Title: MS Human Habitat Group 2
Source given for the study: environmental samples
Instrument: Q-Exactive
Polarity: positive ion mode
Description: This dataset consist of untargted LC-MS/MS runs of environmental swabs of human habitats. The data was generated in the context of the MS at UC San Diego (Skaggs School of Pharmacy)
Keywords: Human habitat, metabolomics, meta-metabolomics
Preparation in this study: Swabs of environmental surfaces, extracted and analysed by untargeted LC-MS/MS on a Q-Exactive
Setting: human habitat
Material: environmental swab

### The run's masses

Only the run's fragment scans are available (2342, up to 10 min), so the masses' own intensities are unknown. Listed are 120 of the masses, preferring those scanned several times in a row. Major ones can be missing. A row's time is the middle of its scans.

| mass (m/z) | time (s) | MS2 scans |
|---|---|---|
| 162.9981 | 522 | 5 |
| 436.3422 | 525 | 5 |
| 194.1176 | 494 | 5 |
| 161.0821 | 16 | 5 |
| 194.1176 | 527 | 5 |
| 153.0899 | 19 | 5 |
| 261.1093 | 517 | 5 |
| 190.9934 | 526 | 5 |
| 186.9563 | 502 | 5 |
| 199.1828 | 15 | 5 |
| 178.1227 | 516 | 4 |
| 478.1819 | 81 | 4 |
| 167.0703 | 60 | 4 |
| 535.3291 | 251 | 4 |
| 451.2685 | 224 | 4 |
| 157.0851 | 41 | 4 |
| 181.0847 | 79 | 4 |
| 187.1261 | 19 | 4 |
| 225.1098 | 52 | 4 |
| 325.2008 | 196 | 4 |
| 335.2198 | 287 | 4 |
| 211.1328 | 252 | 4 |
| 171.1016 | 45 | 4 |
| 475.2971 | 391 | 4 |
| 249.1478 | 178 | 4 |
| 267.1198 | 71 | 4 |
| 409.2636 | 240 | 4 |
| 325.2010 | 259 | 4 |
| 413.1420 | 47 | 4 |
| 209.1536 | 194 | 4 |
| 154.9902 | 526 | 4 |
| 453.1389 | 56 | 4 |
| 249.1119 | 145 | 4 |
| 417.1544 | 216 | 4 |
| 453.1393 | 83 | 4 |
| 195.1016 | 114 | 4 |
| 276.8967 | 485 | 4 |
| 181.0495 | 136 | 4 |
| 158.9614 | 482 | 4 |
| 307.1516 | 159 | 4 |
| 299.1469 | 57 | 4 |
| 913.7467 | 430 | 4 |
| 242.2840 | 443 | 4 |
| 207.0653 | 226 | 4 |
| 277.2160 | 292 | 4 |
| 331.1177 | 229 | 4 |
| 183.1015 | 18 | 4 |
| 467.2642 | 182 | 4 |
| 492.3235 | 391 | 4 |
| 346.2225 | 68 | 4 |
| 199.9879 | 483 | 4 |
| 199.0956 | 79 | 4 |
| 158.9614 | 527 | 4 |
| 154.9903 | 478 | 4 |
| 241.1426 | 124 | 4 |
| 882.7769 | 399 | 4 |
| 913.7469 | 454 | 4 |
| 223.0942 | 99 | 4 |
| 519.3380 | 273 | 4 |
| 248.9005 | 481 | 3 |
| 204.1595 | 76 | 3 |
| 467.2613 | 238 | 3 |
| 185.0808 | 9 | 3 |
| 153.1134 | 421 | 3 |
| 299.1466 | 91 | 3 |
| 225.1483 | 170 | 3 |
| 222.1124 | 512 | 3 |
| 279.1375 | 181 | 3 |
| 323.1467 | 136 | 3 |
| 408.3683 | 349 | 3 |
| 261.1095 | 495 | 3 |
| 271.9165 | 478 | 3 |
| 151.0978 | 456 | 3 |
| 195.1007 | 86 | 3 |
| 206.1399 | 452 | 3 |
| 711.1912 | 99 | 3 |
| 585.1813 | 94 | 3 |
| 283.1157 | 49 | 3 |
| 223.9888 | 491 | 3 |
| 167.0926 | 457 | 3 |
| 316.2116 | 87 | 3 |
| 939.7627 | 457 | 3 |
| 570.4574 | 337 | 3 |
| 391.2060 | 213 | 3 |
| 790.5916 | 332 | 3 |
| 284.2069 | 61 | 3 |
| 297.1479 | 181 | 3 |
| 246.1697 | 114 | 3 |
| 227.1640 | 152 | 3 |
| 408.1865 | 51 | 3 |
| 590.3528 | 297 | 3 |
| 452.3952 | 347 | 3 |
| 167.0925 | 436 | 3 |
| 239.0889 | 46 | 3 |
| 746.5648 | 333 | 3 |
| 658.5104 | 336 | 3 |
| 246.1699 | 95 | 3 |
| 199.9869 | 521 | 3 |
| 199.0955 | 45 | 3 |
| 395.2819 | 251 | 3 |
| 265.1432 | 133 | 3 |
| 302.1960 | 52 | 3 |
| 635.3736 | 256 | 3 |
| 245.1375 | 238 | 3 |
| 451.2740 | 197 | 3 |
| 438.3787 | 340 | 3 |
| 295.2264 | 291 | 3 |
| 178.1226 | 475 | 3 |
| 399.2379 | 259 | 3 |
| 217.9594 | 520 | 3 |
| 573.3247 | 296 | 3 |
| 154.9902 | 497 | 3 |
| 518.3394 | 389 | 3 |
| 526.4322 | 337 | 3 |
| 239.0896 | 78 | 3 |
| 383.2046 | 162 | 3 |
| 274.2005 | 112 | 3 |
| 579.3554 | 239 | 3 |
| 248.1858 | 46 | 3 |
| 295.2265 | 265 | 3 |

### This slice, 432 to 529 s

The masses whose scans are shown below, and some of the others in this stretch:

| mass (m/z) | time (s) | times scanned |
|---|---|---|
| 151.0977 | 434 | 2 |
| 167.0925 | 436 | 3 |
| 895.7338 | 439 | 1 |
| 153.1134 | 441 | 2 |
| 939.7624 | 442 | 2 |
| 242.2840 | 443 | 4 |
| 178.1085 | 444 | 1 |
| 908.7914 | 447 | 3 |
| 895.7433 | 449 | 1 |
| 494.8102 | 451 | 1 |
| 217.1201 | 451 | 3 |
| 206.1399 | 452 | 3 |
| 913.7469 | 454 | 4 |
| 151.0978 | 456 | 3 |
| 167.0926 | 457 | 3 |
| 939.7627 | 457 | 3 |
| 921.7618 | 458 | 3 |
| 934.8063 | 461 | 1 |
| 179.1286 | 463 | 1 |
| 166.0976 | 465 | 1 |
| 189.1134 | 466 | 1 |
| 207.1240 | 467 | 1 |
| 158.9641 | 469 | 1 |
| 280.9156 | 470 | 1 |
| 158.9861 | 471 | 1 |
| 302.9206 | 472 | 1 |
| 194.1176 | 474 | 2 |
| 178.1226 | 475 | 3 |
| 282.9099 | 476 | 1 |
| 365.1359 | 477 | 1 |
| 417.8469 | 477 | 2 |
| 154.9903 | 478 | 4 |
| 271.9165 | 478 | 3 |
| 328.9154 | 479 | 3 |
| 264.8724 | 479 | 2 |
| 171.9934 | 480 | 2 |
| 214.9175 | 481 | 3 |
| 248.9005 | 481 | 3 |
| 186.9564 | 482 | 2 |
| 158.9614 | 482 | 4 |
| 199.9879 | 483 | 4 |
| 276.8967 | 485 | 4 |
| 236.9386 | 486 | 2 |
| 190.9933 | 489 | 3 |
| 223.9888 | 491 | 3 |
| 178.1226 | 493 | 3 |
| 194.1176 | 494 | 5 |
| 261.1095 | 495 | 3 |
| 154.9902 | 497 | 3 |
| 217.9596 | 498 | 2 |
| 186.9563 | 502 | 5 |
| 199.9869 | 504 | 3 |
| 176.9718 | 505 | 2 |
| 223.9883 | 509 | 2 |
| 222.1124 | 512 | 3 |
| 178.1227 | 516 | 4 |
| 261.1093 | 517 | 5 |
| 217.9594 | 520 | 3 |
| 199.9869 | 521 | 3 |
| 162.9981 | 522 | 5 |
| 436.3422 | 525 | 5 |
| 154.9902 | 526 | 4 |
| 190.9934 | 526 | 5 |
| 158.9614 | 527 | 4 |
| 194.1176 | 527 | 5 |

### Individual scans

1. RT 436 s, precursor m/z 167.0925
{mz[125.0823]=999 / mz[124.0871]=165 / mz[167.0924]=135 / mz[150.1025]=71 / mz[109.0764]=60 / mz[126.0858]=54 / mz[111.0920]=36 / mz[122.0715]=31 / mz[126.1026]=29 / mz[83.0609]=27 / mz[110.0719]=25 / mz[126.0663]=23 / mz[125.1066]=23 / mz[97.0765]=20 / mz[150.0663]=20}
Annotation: Likely formula C7H10N4O ([M+H]+, ion C7H11N4O+).
Peaks:
  167.0924 = C7H11N4O+ precursor
  125.0823 = C5H9N4+ (C2H2O lost)
  124.0871 = C6H10N3+ (HNCO lost)
  109.0764 = C6H9N2+ (CH2N2O lost)
Structure candidates for C7H10N4O [M+H]+, most likely first:
  CC(=O)Nc1nc(C)nc(C)n1 (in silico), p=6%
  CC(=O)Nc1nnc(C)c(C)n1 (in silico), p=5%
  N-[6-(methylamino)pyrimidin-4-yl]acetamide, CNc1cc(NC(C)=O)ncn1, p=4%
  other, p=85%

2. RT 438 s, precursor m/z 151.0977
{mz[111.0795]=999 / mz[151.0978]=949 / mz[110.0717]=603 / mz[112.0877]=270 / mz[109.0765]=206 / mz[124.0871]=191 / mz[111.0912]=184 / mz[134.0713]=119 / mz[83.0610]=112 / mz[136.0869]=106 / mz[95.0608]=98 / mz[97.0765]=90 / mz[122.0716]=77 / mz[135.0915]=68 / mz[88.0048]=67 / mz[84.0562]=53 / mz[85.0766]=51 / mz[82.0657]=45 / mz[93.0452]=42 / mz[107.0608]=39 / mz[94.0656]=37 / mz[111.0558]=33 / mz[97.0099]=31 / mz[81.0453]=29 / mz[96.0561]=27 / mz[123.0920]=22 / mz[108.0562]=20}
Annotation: Ion formula C7H11N4+; adduct and structure open.
Peaks:
  151.0978 = C7H11N4+ precursor
  134.0713 = C7H8N3+ (NH3 lost)
  124.0871 = C6H10N3+ (HCN lost)
  122.0716 = C6H8N3+ (CH3N lost)
  112.0877 = C5H10N3+ (C2HN lost)
  111.0912 = C6H11N2+ (CN2 lost)
  110.0717 = C5H8N3+ (C2H3N lost)
  109.0765 = C6H9N2+ (CH2N2 lost)
  97.0765 = C5H9N2+ (C2H2N2 lost)
  95.0608 = C5H7N2+ (C2H4N2 lost)
  93.0452 = C5H5N2+ (C2H6N2 lost)
  85.0766 = C4H9N2+ (C3H2N2 lost)
  84.0562 = C3H6N3+ (C4H5N lost)
  83.0610 = C4H7N2+ (C3H4N2 lost)
  82.0657 = C5H8N+ (C2H3N3 lost)

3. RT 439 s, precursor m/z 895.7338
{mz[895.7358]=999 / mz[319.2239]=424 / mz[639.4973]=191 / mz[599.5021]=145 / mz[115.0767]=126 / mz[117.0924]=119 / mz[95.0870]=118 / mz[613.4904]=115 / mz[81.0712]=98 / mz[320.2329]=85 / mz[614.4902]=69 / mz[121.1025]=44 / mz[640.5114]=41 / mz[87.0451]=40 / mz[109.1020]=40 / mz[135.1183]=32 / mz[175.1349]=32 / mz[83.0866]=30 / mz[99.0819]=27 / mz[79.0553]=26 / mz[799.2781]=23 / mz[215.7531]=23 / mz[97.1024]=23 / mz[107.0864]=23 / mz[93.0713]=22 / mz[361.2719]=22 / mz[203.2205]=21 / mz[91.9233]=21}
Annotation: Tentative composition C55H100NaO7+. This ion alone may not settle the call.
Peaks:
  895.7358 = C55H100NaO7+ precursor
  639.4973 = C39H68NaO5+
  361.2719 = C21H38NaO3+
  319.2239 = C18H32NaO3+
  109.1020 = C8H13+
  107.0864 = C8H11+
  87.0451 = C4H7O2+

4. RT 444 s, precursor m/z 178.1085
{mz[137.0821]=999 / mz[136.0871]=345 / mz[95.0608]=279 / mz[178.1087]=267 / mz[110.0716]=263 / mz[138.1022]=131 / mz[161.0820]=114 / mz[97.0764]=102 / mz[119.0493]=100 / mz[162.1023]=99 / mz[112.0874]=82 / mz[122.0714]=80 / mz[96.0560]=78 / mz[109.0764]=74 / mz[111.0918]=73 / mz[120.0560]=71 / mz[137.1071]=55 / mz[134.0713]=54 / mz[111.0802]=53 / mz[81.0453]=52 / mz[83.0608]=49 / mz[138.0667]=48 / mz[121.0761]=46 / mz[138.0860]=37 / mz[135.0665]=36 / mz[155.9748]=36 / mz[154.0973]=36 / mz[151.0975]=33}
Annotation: Ion formula C8H12N5+; adduct and structure open.
Peaks:
  178.1087 = C8H12N5+ precursor
  161.0820 = C8H9N4+ (NH3 lost)
  138.1022 = C7H12N3+ (CN2 lost)
  137.0821 = C6H9N4+ (C2H3N lost)
  136.0871 = C7H10N3+ (CH2N2 lost)
  134.0713 = C7H8N3+ (CH4N2 lost)
  122.0714 = C6H8N3+ (C2H4N2 lost)
  121.0761 = C7H9N2+ (CH3N3 lost)
  120.0560 = C6H6N3+ (C2H6N2 lost)
  112.0874 = C5H10N3+ (C3H2N2 lost)
  111.0918 = C6H11N2+ (C2HN3 lost)
  110.0716 = C5H8N3+ (C3H4N2 lost)
  109.0764 = C6H9N2+ (C2H3N3 lost)
  97.0764 = C5H9N2+ (C3H3N3 lost)
  96.0560 = C4H6N3+ (C4H6N2 lost)
  95.0608 = C5H7N2+ (C3H5N3 lost)
  83.0608 = C4H7N2+ (C4H5N3 lost)
  81.0453 = C4H5N2+ (C4H7N3 lost)

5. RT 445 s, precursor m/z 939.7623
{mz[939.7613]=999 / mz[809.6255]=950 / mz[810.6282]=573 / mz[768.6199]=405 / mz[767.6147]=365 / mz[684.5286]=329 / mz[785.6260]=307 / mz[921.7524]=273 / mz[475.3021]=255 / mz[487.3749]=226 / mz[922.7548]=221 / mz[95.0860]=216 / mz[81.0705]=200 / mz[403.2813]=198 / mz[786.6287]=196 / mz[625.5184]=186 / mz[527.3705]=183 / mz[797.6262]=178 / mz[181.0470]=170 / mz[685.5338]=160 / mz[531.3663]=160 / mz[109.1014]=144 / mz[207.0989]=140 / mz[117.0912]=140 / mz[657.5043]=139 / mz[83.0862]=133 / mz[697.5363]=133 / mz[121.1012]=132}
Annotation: Tentative composition C57H104NaO8+.
Peaks:
  939.7613 = C57H104NaO8+ precursor
  921.7524 = C57H102NaO7+ (H2O lost)
  809.6255 = C49H86NaO7+ (C8H18O lost)
  797.6262 = C48H86NaO7+ (C9H18O lost)
  767.6147 = C47H84NaO6+ (C10H20O2 lost)
  697.5363 = C42H74NaO6+
  684.5286 = C41H73NaO6+•
  657.5043 = C39H70NaO6+
  527.3705 = C31H52NaO5+
  487.3749 = C29H52NaO4+
  475.3021 = C26H44NaO6+
  403.2813 = C23H40NaO4+
  207.0989 = C10H16NaO3+
  181.0470 = C7H10NaO4+
  117.0912 = C6H13O2+
  109.1014 = C8H13+
  95.0860 = C7H11+
  83.0862 = C6H11+
  81.0705 = C6H9+

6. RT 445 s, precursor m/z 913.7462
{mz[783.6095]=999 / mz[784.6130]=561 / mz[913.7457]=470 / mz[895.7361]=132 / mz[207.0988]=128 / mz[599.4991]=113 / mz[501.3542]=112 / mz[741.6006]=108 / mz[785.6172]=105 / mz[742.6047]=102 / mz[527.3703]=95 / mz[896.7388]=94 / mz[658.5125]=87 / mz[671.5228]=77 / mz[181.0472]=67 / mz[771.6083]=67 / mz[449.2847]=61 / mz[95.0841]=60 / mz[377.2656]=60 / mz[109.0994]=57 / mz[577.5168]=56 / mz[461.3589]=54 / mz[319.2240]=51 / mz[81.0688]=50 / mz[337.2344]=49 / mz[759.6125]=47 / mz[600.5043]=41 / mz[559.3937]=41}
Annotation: Likely formula C55H102O8 ([M+Na]+, ion C55H102NaO8+).
Peaks:
  913.7457 = C55H102NaO8+ precursor
  895.7361 = C55H100NaO7+ (H2O lost)
  783.6095 = C47H84NaO7+ (C8H18O lost)
  771.6083 = C46H84NaO7+ (C9H18O lost)
  741.6006 = C45H82NaO6+ (C10H20O2 lost)
  671.5228 = C40H72NaO6+
  599.4991 = C37H68NaO4+
  577.5168 = C35H70NaO4+
  527.3703 = C31H52NaO5+
  501.3542 = C29H50NaO5+
  461.3589 = C27H50NaO4+
  377.2656 = C21H38NaO4+
  337.2344 = C18H34NaO4+
  319.2240 = C18H32NaO3+
  207.0988 = C10H16NaO3+
  181.0472 = C7H10NaO4+

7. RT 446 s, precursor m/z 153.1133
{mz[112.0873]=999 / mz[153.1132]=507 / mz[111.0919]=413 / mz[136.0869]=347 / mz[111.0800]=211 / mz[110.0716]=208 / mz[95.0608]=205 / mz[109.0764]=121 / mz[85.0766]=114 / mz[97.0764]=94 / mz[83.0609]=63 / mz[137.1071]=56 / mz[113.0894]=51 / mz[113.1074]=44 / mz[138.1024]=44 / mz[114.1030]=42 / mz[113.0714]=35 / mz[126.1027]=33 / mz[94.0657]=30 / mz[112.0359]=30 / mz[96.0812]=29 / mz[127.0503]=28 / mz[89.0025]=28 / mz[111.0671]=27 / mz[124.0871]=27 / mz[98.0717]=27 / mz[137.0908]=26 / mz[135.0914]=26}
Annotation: Ion formula C7H13N4+; adduct and structure open.
Peaks:
  153.1132 = C7H13N4+ precursor
  136.0869 = C7H10N3+ (NH3 lost)
  114.1030 = C5H12N3+ (C2HN lost)
  113.1074 = C6H13N2+ (CN2 lost)
  112.0873 = C5H10N3+ (C2H3N lost)
  111.0919 = C6H11N2+ (CH2N2 lost)
  110.0716 = C5H8N3+ (C2H5N lost)
  109.0764 = C6H9N2+ (CH4N2 lost)
  97.0764 = C5H9N2+ (C2H4N2 lost)
  95.0608 = C5H7N2+ (C2H6N2 lost)
  85.0766 = C4H9N2+ (C3H4N2 lost)
  83.0609 = C4H7N2+ (C3H6N2 lost)

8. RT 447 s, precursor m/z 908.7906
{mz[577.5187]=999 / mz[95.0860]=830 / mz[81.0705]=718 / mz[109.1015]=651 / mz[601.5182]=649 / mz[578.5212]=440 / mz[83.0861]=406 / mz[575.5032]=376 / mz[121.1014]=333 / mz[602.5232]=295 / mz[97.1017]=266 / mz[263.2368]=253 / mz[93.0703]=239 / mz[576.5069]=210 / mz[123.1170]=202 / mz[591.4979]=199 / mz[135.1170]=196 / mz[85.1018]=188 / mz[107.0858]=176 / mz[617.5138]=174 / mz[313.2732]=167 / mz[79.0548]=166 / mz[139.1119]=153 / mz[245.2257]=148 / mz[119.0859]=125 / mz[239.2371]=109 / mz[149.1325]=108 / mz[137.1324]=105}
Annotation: Tentative composition C55H106NO8+.
Peaks:
  591.4979 = C37H67O5+
  577.5187 = C37H69O4+
  575.5032 = C37H67O4+
  313.2732 = C19H37O3+
  263.2368 = C18H31O+
  245.2257 = C18H29+
  239.2371 = C16H31O+
  149.1325 = C11H17+
  139.1119 = C9H15O+
  137.1324 = C10H17+
  135.1170 = C10H15+
  123.1170 = C9H15+
  119.0859 = C9H11+
  109.1015 = C8H13+
  107.0858 = C8H11+
  97.1017 = C7H13+
  95.0860 = C7H11+
  93.0703 = C7H9+
  85.1018 = C6H13+
  83.0861 = C6H11+
  81.0705 = C6H9+
  79.0548 = C6H7+

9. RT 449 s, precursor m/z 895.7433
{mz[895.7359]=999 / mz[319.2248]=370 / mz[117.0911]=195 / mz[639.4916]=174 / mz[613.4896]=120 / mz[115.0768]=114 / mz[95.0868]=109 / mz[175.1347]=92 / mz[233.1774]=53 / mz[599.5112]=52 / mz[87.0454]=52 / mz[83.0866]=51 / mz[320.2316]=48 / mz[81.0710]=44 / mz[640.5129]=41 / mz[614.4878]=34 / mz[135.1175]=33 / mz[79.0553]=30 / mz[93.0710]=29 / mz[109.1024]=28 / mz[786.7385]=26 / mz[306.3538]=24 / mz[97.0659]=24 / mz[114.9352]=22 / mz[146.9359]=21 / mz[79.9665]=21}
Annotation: By mass alone: 135.1175 C10H15+, 117.0911 C6H13O2+.

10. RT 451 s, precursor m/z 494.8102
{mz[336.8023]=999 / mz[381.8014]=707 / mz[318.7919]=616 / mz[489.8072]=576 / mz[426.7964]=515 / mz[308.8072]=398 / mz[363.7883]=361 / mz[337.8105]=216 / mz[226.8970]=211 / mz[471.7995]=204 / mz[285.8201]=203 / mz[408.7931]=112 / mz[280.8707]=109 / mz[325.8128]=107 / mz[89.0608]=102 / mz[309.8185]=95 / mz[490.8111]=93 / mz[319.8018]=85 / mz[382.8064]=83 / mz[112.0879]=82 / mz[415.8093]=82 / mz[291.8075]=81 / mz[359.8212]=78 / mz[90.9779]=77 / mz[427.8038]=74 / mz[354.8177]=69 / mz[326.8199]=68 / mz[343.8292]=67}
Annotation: Reads as inorganic or metal-containing ion.

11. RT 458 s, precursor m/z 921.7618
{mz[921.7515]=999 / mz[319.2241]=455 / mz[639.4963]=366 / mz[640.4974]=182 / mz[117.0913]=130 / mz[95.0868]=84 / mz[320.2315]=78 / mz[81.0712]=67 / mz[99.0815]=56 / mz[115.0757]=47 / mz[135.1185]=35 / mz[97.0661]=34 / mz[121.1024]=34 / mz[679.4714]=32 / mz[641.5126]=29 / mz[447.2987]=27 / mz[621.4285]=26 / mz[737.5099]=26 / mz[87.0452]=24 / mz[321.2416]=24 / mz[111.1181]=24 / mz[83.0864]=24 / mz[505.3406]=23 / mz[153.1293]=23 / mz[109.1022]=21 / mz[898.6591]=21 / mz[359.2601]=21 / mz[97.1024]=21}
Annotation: By mass alone: 117.0913 C6H13O2+, 115.0757 C6H11O2+.

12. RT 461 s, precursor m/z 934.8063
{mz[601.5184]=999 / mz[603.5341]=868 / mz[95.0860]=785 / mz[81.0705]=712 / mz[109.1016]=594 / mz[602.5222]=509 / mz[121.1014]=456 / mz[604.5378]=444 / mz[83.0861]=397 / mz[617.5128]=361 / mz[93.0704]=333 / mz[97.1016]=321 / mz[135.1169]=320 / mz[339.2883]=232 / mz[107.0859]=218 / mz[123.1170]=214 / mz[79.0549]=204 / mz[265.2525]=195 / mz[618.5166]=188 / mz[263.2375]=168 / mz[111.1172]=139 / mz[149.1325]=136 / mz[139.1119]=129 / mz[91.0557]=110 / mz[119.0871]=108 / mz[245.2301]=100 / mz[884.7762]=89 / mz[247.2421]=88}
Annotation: Likely formula C57H104O8 ([M+NH4]+, ion C57H108NO8+).
Peaks:
  617.5128 = C39H69O5+
  603.5341 = C39H71O4+
  601.5184 = C39H69O4+
  339.2883 = C21H39O3+
  265.2525 = C18H33O+
  263.2375 = C18H31O+
  247.2421 = C18H31+
  149.1325 = C11H17+
  139.1119 = C9H15O+
  135.1169 = C10H15+
  123.1170 = C9H15+
  111.1172 = C8H15+
  109.1016 = C8H13+
  107.0859 = C8H11+
  97.1016 = C7H13+
  95.0860 = C7H11+
  93.0704 = C7H9+
  83.0861 = C6H11+
  81.0705 = C6H9+
  79.0549 = C6H7+

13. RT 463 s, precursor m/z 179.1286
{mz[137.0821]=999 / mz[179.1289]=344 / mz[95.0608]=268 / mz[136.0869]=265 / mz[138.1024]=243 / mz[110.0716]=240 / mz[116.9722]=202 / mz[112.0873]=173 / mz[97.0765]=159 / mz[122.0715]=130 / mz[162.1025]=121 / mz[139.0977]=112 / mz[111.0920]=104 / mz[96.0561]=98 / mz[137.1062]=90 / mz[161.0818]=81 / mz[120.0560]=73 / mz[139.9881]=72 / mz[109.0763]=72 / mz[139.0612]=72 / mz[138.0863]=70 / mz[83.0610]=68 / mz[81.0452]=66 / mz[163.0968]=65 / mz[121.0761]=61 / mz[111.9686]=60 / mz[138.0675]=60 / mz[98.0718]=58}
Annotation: Ion formula C9H15N4+; adduct and structure open. This scan alone may not settle the call.
Peaks:
  179.1289 = C9H15N4+ precursor
  162.1025 = C9H12N3+ (NH3 lost)
  139.0977 = C6H11N4+ (C3H4 lost)
  138.1024 = C7H12N3+ (C2H3N lost)
  137.0821 = C6H9N4+ (C3H6 lost)
  136.0869 = C7H10N3+ (C2H5N lost)
  122.0715 = C6H8N3+ (C3H7N lost)
  121.0761 = C7H9N2+ (C2H6N2 lost)
  120.0560 = C6H6N3+ (C3H9N lost)
  112.0873 = C5H10N3+ (C4H5N lost)
  111.0920 = C6H11N2+ (C3H4N2 lost)
  110.0716 = C5H8N3+ (C4H7N lost)
  109.0763 = C6H9N2+ (C3H6N2 lost)
  98.0718 = C4H8N3+ (C5H7N lost)
  97.0765 = C5H9N2+ (C4H6N2 lost)
  96.0561 = C4H6N3+ (C5H9N lost)
  95.0608 = C5H7N2+ (C4H8N2 lost)
  83.0610 = C4H7N2+ (C5H8N2 lost)
  81.0452 = C4H5N2+ (C5H10N2 lost)

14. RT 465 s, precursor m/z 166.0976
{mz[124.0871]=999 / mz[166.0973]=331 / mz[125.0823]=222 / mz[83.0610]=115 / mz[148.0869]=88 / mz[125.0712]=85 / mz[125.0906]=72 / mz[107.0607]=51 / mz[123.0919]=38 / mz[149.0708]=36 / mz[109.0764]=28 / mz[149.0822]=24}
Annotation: Ion formula C8H12N3O+; adduct and structure open.
Peaks:
  166.0973 = C8H12N3O+ precursor
  148.0869 = C8H10N3+ (H2O lost)
  125.0712 = C6H9N2O+ (C2H3N lost)
  124.0871 = C6H10N3+ (C2H2O lost)
  107.0607 = C6H7N2+ (C2H5NO lost)
  83.0610 = C4H7N2+ (C4H5NO lost)

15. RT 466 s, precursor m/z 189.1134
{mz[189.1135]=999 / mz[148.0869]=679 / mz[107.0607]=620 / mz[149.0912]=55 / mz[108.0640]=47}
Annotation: Ion formula C10H13N4+; adduct and structure open.
Peaks:
  189.1135 = C10H13N4+ precursor
  148.0869 = C8H10N3+ (C2H3N lost)
  107.0607 = C6H7N2+ (C4H6N2 lost)

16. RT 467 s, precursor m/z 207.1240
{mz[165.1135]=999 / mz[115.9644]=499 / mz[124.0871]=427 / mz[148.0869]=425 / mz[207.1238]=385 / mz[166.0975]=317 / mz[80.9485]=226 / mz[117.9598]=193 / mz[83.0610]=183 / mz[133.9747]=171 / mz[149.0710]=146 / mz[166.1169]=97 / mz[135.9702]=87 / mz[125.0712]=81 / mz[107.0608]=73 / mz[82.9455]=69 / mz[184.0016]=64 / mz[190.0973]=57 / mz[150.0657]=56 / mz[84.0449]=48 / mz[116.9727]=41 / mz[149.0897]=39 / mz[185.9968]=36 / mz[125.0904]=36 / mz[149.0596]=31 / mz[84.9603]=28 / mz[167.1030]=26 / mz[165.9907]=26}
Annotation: Ion formula C10H15N4O+; adduct and structure open.
Peaks:
  207.1238 = C10H15N4O+ precursor
  190.0973 = C10H12N3O+ (NH3 lost)
  166.0975 = C8H12N3O+ (C2H3N lost)
  165.1135 = C8H13N4+ (C2H2O lost)
  150.0657 = C7H8N3O+ (C3H7N lost)
  149.0710 = C8H9N2O+ (C2H6N2 lost)
  148.0869 = C8H10N3+ (C2H5NO lost)
  125.0712 = C6H9N2O+ (C4H6N2 lost)
  124.0871 = C6H10N3+ (C4H5NO lost)
  107.0608 = C6H7N2+ (C4H8N2O lost)
  84.0449 = C4H6NO+ (C6H9N3 lost)
  83.0610 = C4H7N2+ (C6H8N2O lost)

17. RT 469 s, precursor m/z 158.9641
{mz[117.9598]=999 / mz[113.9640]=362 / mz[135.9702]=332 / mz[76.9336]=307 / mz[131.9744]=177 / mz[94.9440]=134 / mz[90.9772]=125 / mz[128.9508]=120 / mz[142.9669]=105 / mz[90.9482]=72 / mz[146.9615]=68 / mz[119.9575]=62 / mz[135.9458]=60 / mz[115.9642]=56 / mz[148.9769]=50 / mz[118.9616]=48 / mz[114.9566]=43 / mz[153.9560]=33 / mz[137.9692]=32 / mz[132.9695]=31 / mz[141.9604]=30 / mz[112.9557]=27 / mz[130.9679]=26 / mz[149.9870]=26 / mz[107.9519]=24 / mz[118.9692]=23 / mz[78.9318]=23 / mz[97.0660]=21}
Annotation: Reads as salt cluster ion.

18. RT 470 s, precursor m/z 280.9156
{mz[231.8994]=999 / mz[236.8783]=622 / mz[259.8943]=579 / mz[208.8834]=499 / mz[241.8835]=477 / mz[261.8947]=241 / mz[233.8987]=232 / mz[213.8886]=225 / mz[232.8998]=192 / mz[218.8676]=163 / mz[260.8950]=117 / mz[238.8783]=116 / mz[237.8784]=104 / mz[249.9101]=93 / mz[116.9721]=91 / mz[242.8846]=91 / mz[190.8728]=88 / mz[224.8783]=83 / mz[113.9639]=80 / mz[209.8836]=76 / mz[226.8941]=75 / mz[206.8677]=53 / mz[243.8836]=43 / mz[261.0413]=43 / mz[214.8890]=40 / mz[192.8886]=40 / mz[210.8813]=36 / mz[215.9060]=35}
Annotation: Reads as inorganic or metal-containing ion.

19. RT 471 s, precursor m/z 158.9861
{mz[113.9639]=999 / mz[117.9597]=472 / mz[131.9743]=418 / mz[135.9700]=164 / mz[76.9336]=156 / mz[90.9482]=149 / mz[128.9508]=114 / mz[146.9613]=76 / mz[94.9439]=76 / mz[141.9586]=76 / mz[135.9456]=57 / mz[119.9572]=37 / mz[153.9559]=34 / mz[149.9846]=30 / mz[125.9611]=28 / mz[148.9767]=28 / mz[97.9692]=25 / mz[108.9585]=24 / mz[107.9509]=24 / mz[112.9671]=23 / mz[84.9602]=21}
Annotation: Reads as inorganic or metal-containing ion.

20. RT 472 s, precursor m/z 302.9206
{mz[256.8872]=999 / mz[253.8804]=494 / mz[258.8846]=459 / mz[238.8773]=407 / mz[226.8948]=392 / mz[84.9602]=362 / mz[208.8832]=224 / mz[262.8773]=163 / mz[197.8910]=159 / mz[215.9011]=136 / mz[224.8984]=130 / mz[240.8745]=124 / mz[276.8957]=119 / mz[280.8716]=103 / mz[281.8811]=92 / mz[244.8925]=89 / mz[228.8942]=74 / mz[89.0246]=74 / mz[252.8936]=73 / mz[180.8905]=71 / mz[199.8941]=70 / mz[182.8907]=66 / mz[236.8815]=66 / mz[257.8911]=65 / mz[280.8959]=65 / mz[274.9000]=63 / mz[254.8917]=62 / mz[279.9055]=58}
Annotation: Reads as inorganic or metal-containing ion.

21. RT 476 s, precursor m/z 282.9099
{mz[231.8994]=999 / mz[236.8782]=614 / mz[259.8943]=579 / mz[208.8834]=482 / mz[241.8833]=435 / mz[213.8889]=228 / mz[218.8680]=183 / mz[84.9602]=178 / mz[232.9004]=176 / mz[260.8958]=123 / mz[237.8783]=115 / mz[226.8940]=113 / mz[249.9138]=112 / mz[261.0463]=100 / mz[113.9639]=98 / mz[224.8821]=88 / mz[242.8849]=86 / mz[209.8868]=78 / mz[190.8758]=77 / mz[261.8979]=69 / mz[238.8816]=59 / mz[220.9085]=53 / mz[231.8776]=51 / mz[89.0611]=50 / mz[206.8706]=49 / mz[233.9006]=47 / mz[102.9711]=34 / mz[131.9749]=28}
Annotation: Reads as inorganic or metal-containing ion.

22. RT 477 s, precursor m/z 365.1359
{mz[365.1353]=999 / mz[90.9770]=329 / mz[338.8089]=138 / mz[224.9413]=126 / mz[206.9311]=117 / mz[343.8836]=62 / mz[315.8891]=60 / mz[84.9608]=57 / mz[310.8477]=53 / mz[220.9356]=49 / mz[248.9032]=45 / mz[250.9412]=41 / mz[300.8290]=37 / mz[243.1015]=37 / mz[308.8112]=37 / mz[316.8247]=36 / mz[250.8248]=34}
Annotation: Tentative composition C20H22NaO5+. This ion alone may not settle the call.

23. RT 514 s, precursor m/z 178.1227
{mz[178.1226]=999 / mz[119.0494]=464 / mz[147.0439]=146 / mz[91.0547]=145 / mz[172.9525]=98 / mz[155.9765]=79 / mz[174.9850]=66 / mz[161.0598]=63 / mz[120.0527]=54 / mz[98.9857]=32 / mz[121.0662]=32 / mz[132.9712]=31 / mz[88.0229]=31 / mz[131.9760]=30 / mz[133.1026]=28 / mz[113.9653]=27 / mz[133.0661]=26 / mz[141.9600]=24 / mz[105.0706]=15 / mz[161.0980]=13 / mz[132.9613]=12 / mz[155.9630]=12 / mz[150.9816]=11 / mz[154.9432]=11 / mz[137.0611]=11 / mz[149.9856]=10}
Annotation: Ion formula C11H16NO+; adduct and structure open.
Peaks:
  178.1226 = C11H16NO+ precursor
  119.0494 = C8H7O+ (C3H9N lost)
  91.0547 = C7H7+ (C4H9NO lost)

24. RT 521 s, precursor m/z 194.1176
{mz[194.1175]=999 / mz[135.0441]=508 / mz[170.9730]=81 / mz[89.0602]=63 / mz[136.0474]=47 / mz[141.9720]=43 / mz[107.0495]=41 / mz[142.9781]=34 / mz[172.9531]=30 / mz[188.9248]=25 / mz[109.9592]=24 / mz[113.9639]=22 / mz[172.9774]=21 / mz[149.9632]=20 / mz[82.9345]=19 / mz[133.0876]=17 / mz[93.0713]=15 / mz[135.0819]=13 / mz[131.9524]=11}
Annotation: Ion formula C11H16NO2+; adduct and structure open.
Peaks:
  194.1175 = C11H16NO2+ precursor
  135.0441 = C8H7O2+ (C3H9N lost)
  107.0495 = C7H7O+ (C4H9NO lost)

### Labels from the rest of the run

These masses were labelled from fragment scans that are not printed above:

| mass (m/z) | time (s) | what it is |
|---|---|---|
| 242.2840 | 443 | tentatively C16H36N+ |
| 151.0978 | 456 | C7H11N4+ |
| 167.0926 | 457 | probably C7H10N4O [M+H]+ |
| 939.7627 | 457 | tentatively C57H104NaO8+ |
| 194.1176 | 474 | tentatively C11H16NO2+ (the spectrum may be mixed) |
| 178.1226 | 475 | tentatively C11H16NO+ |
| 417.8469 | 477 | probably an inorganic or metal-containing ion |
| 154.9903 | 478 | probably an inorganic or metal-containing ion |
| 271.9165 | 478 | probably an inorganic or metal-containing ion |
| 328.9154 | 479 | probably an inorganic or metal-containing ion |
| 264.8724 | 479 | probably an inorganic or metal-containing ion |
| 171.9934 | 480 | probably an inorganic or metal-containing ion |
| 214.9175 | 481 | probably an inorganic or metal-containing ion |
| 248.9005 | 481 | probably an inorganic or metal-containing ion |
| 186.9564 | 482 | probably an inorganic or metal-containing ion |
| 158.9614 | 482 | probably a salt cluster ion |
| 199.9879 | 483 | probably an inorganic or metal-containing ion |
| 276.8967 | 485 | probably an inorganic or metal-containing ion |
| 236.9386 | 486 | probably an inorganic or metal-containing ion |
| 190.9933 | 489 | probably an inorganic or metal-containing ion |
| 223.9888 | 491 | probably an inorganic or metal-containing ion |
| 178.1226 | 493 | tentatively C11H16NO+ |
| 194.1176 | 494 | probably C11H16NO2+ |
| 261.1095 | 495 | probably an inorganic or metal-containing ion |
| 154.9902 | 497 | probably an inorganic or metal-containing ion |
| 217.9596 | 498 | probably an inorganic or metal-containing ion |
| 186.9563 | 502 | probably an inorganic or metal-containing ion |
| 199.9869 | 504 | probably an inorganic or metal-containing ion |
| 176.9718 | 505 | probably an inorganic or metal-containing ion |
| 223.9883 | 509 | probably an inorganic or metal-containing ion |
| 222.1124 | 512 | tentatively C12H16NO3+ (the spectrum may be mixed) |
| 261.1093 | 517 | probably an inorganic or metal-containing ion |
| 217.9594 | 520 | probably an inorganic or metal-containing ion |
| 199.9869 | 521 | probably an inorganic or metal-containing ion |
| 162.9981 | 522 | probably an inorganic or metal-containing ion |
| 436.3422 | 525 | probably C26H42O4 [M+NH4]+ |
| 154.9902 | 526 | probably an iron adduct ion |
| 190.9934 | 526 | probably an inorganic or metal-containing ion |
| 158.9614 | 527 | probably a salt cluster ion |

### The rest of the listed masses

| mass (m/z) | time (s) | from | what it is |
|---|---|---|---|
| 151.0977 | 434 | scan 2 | C7H11N4+ |
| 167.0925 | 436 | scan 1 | probably C7H10N4O [M+H]+ |
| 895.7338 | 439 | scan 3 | tentatively C55H100NaO7+ |
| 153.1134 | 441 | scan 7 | C7H13N4+ |
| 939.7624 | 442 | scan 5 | tentatively C57H104NaO8+ |
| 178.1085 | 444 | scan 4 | C8H12N5+ |
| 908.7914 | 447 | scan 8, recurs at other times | tentatively C55H106NO8+ (perhaps background, or a peak's tail) |
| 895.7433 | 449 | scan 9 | unknown |
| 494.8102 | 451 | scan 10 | probably an inorganic or metal-containing ion |
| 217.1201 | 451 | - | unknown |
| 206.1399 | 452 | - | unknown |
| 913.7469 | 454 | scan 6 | probably C55H102O8 [M+Na]+ |
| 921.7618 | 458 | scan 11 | unknown |
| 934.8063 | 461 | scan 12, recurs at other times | probably C57H104O8 [M+NH4]+ (perhaps background, or a peak's tail) |
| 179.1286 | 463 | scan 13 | probably C9H15N4+ |
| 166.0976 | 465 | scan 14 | C8H12N3O+ |
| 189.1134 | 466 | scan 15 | C10H13N4+ |
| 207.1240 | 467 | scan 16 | C10H15N4O+ |
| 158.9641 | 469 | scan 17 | probably a salt cluster ion |
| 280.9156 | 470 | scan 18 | probably an inorganic or metal-containing ion |
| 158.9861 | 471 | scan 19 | probably an inorganic or metal-containing ion |
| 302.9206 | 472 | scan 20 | probably an inorganic or metal-containing ion |
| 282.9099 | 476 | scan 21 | probably an inorganic or metal-containing ion |
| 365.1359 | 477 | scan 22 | tentatively C20H22NaO5+ |
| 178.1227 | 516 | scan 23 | C11H16NO+ |
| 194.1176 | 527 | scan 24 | C11H16NO2+ |